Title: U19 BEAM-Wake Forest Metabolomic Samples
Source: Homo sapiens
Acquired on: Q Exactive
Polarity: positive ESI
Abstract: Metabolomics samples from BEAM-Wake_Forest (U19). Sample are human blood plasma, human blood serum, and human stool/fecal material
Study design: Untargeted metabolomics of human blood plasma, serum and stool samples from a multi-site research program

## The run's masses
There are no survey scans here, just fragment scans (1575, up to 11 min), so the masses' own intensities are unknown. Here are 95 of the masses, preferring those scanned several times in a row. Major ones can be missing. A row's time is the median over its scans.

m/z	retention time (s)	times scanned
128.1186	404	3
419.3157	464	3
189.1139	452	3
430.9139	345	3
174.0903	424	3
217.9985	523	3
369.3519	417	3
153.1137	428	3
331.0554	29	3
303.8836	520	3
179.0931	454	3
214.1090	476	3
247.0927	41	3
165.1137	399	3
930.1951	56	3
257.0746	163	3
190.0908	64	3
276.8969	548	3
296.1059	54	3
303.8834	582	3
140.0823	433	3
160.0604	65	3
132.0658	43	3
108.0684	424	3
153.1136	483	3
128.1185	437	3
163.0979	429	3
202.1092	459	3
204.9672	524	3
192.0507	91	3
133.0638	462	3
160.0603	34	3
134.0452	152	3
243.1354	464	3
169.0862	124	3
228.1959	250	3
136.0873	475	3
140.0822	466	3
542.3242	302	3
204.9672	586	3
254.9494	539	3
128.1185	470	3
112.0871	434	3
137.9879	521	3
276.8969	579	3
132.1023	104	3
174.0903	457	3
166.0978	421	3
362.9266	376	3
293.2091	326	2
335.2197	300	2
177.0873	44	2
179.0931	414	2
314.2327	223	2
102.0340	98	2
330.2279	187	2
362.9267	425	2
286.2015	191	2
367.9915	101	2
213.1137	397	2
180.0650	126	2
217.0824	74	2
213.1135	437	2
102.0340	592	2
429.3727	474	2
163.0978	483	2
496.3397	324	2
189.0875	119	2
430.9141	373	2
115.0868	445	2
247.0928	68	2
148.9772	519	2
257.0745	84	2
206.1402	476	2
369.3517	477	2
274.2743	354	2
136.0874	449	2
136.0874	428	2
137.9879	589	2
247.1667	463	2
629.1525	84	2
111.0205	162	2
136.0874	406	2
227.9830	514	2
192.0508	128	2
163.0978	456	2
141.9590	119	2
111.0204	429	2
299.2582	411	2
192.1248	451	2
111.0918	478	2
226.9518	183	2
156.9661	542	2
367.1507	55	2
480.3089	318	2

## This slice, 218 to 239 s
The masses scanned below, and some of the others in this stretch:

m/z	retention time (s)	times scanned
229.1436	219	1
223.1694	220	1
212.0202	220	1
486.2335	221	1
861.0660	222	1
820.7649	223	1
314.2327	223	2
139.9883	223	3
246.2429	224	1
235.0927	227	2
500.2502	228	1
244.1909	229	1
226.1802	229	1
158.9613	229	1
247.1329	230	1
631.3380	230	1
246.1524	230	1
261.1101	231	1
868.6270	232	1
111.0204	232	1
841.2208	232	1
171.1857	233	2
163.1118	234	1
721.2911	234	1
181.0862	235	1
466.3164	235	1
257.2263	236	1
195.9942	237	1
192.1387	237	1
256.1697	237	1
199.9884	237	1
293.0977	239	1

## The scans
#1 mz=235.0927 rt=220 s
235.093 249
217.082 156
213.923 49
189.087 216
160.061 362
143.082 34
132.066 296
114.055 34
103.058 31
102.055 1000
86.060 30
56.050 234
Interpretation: [M+H]+ of C8H14N2O6, probably Ethylenediaminetriacetic acid, O=C(O)CNCCN(CC(=O)O)CC(=O)O. Likely class: Carboxylic acids and derivatives.
Peaks: 235.093 = precursor | 217.082 = C8H13N2O5+ (H2O lost) | 189.087 = C7H13N2O4+ (CH2O2 lost) | 160.061 = C6H10NO4+ (piece *CCN(CC(=O)O)CC(=O)O) | 132.066 = C5H10NO3+ (C3H5NO3 lost) | 102.055 = C4H8NO2+ (piece *CCNCC(=O)O) | 56.050 = C3H6N+ (C5H9NO6 lost)
Ranked candidates for C8H14N2O6 [M+H]+: Ethylenediaminetriacetic acid, O=C(O)CNCCN(CC(=O)O)CC(=O)O: 71% | other: 29%

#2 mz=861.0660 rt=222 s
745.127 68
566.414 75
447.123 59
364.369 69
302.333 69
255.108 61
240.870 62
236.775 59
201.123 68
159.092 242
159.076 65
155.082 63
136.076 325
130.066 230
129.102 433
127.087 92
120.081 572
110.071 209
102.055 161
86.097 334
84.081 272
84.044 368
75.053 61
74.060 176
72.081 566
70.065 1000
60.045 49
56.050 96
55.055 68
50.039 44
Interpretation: Low-mass fragments fit 159.092 C10H11N2+, 159.076 C6H11N2O3+, 155.082 C7H11N2O2+, 136.076 C8H10NO+, 130.066 C9H8N+, 129.102 C6H13N2O+, 127.087 C6H11N2O+, 120.081 C8H10N+, 110.071 C5H8N3+, 102.055 C4H8NO2+, 86.097 C5H12N+, 84.081 C5H10N+, 84.044 C4H6NO+, 74.060 C3H8NO+, 72.081 C4H10N+, 70.065 C4H8N+, 56.050 C3H6N+, 55.055 C4H7+. Formula: undetermined. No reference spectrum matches.

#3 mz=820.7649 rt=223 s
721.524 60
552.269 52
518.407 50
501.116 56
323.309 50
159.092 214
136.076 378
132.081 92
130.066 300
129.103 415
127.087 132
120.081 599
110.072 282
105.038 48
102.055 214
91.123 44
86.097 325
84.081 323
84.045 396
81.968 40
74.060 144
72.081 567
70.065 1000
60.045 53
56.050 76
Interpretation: Low-mass fragments fit 159.092 C10H11N2+, 136.076 C8H10NO+, 132.081 C9H10N+, 130.066 C9H8N+, 129.103 C6H13N2O+, 127.087 C6H11N2O+, 120.081 C8H10N+, 110.072 C5H8N3+, 102.055 C4H8NO2+, 86.097 C5H12N+, 84.081 C5H10N+, 84.045 C4H6NO+, 74.060 C3H8NO+, 72.081 C4H10N+, 70.065 C4H8N+, 60.045 C2H6NO+, 56.050 C3H6N+. Formula: undetermined. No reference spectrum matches.

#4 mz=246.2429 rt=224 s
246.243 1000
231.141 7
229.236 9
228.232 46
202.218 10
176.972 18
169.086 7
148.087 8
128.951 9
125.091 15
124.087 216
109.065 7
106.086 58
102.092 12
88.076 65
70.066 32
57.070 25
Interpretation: Ion formula probably C14H32NO2+. A better scan would help confirm this.
Peaks: 246.243 = precursor | 228.232 = C14H30NO+ (H2O lost) | 202.218 = C12H28NO+ (C2H4O lost) | 106.086 = C4H12NO2+ (C10H20 lost) | 102.092 = C5H12NO+ (C9H20O lost) | 88.076 = C4H10NO+ (C10H22O lost) | 70.066 = C4H8N+ | 57.070 = C4H9+ (C10H23NO2 lost)
Ranked candidates for C14H28O2 [M+NH4]+: Myristic acid, CCCCCCCCCCCCCC(=O)O: 25% | other: 75%

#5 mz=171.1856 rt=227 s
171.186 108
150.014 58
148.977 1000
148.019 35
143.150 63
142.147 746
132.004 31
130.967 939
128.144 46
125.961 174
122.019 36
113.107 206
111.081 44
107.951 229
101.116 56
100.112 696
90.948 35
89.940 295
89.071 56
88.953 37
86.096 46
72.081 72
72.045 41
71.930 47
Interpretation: The ion is C10H23N2+. A better scan would help confirm this. Some main peaks are unassigned, so the spectrum may be mixed.

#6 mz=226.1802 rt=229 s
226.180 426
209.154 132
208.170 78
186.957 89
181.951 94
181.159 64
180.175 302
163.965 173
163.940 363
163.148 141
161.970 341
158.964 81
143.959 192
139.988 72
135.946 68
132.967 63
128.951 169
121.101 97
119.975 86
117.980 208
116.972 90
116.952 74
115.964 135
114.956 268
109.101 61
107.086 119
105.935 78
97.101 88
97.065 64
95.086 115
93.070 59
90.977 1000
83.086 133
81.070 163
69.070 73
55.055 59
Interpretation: Ion formula probably C13H24NO2+. A better scan would help confirm this. Some main peaks are unassigned, so the spectrum may be mixed.

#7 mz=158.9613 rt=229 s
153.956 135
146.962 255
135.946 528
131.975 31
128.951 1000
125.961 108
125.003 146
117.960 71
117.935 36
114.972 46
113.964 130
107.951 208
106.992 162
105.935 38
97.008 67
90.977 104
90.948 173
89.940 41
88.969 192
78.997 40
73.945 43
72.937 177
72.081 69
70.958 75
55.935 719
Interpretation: Likely salt cluster ion.

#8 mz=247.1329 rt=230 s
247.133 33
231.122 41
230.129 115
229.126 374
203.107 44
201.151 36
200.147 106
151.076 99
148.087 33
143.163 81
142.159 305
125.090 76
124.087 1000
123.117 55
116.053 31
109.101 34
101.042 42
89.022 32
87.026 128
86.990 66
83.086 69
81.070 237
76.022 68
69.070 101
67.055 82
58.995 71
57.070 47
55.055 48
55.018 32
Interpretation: Ion formula probably C15H19O3+. Another ion of the same compound would help confirm this.

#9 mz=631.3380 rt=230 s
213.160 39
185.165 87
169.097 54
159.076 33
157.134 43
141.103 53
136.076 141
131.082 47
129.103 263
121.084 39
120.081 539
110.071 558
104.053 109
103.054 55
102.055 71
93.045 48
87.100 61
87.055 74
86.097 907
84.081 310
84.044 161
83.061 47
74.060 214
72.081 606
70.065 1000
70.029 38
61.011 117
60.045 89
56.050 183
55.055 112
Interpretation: Low-mass fragments fit 169.097 C8H13N2O2+, 141.103 C7H13N2O+, 136.076 C8H10NO+, 129.103 C6H13N2O+, 120.081 C8H10N+, 110.071 C5H8N3+, 103.054 C8H7+, 102.055 C4H8NO2+, 87.055 C3H7N2O+, 86.097 C5H12N+, 84.081 C5H10N+, 84.044 C4H6NO+, 74.060 C3H8NO+, 72.081 C4H10N+, 70.065 C4H8N+, 60.045 C2H6NO+, 56.050 C3H6N+, 55.055 C4H7+. Formula: undetermined. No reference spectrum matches.

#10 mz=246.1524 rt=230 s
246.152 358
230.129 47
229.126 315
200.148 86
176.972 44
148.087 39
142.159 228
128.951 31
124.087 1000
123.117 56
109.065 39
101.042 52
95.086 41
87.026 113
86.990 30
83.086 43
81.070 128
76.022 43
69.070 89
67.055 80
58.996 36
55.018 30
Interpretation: The ion is C12H24NO2S+.

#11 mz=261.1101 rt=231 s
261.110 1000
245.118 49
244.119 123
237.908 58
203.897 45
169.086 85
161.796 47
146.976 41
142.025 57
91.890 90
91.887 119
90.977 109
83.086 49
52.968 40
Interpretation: The ion is C13H18NaO4+. Another ion of the same compound would help confirm this.

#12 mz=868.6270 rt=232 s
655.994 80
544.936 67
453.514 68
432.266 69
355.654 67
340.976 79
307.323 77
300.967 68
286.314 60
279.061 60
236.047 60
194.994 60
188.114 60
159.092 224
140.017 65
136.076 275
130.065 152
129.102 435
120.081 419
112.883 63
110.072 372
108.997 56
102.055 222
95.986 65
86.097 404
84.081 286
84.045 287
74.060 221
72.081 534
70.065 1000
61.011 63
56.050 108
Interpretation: Low-mass fragments fit 159.092 C10H11N2+, 136.076 C8H10NO+, 130.065 C9H8N+, 129.102 C6H13N2O+, 120.081 C8H10N+, 110.072 C5H8N3+, 102.055 C4H8NO2+, 86.097 C5H12N+, 84.081 C5H10N+, 84.045 C4H6NO+, 74.060 C3H8NO+, 72.081 C4H10N+, 70.065 C4H8N+, 56.050 C3H6N+. Formula: undetermined. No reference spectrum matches.

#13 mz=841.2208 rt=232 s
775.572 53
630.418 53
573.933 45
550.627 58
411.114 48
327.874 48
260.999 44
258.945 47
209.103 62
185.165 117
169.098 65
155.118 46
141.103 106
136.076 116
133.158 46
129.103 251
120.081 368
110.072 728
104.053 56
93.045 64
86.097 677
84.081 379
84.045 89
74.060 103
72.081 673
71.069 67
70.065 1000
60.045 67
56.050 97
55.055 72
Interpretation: Low-mass fragments fit 169.098 C8H13N2O2+, 141.103 C7H13N2O+, 136.076 C8H10NO+, 129.103 C6H13N2O+, 120.081 C8H10N+, 110.072 C5H8N3+, 93.045 C5H5N2+, 86.097 C5H12N+, 84.081 C5H10N+, 84.045 C4H6NO+, 74.060 C3H8NO+, 72.081 C4H10N+, 70.065 C4H8N+, 60.045 C2H6NO+, 56.050 C3H6N+, 55.055 C4H7+. Formula: undetermined. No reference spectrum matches.

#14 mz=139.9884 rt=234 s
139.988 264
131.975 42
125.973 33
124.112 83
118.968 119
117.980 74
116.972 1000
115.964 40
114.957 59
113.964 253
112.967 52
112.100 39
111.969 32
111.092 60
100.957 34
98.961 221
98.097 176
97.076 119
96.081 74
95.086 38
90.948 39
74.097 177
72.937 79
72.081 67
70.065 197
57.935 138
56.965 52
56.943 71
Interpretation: Likely inorganic or metal-containing ion.

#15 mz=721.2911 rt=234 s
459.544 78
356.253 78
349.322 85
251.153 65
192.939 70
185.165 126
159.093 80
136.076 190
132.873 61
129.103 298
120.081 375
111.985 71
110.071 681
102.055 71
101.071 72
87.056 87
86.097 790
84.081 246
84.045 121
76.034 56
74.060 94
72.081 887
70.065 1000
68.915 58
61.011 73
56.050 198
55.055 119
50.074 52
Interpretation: Low-mass fragments fit 136.076 C8H10NO+, 129.103 C6H13N2O+, 120.081 C8H10N+, 110.071 C5H8N3+, 102.055 C4H8NO2+, 101.071 C4H9N2O+, 87.056 C3H7N2O+, 86.097 C5H12N+, 84.081 C5H10N+, 84.045 C4H6NO+, 74.060 C3H8NO+, 72.081 C4H10N+, 70.065 C4H8N+, 56.050 C3H6N+. Formula: undetermined. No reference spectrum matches.

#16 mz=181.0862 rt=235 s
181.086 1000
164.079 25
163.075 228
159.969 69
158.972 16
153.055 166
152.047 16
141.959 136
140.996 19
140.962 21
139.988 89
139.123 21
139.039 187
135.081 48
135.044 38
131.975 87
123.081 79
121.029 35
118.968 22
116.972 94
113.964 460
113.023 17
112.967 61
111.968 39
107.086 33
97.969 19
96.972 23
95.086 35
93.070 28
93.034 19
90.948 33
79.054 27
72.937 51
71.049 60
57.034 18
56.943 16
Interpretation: C10H13O3+; most likely C10H12O3 as [M+H]+. No structure assigned.

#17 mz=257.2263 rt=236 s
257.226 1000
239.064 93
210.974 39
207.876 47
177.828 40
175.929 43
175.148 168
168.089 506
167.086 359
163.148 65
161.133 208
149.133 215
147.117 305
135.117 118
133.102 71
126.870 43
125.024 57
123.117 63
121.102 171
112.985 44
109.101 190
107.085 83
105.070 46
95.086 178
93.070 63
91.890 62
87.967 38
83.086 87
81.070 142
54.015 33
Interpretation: Ion formula probably C19H29+.
Peaks: 257.226 = precursor | 175.148 = C13H19+ (C6H10 lost) | 163.148 = C12H19+ (C7H10 lost) | 161.133 = C12H17+ (C7H12 lost) | 149.133 = C11H17+ (C8H12 lost) | 147.117 = C11H15+ (C8H14 lost) | 135.117 = C10H15+ (C9H14 lost) | 133.102 = C10H13+ (C9H16 lost) | 123.117 = C9H15+ (C10H14 lost) | 121.102 = C9H13+ (C10H16 lost) | 109.101 = C8H13+ (C11H16 lost) | 107.085 = C8H11+ (C11H18 lost) | 105.070 = C8H9+ (C11H20 lost) | 95.086 = C7H11+ (C12H18 lost) | 93.070 = C7H9+ (C12H20 lost) | 83.086 = C6H11+ (C13H18 lost) | 81.070 = C6H9+ (C13H20 lost)
Ranked candidates: Androstenol, CC12C=CCC1C1CCC3CC(O)CCC3(C)C1CC2 as [M+H-H2O]+: 13% | Androstane-3,17-diol, CC12CCC3C(CCC4CC(O)CCC43C)C1CCC2O as [M+H-2H2O]+: 11% | CC12CCC3C(CCC4(O)CCCCC34C)C1CCC2O as [M+H-2H2O]+: 4% | CC12CCCCC1=CCC1C2CCC2(C)C(O)CCC12 as [M+H-H2O]+: 4% | other: 68%

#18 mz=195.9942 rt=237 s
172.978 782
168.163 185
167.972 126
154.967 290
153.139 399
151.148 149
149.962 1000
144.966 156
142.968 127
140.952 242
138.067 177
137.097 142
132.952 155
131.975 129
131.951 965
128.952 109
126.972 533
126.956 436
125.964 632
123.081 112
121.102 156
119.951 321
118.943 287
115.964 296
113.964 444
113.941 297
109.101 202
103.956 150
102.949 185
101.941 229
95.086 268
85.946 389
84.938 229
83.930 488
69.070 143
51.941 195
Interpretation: Likely inorganic or metal-containing ion.

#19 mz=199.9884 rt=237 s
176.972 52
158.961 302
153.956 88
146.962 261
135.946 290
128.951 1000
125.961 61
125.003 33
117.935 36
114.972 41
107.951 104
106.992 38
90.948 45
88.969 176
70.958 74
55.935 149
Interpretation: Likely inorganic or metal-containing ion.

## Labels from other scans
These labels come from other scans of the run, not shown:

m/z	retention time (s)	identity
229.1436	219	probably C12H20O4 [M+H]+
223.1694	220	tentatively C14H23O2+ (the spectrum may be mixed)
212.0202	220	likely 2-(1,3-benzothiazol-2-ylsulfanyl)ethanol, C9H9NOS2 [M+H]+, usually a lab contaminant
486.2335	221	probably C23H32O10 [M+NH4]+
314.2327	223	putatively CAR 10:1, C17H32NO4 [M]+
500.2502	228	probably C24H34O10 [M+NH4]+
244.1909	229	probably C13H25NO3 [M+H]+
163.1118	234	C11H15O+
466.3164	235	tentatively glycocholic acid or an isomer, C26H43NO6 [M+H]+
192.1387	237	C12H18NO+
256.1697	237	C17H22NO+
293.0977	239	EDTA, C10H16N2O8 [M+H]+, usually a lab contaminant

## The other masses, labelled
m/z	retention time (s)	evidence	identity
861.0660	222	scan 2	unlabelled
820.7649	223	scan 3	unlabelled
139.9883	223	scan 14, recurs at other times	probably an inorganic or metal-containing ion (perhaps background, or a peak's tail)
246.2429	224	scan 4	tentatively C14H32NO2+
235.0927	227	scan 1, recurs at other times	likely Ethylenediaminetriacetic acid, C8H14N2O6 [M+H]+ (perhaps background, or a peak's tail)
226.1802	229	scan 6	tentatively C13H24NO2+ (the spectrum may be mixed)
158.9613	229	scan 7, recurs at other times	probably a salt cluster ion (perhaps background, or a peak's tail)
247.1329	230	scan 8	tentatively C15H19O3+
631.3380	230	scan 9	unlabelled
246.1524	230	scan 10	probably C12H24NO2S+
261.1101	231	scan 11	probably C13H18NaO4+
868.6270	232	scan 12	unlabelled
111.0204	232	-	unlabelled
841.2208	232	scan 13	unlabelled
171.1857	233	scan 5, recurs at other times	probably C10H23N2+ (the spectrum may be mixed) (perhaps background, or a peak's tail)
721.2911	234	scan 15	unlabelled
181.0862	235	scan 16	probably C10H12O3 [M+H]+
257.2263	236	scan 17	tentatively C19H29+
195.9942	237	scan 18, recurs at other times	probably an inorganic or metal-containing ion (perhaps background, or a peak's tail)
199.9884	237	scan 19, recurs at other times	probably an inorganic or metal-containing ion (perhaps background, or a peak's tail)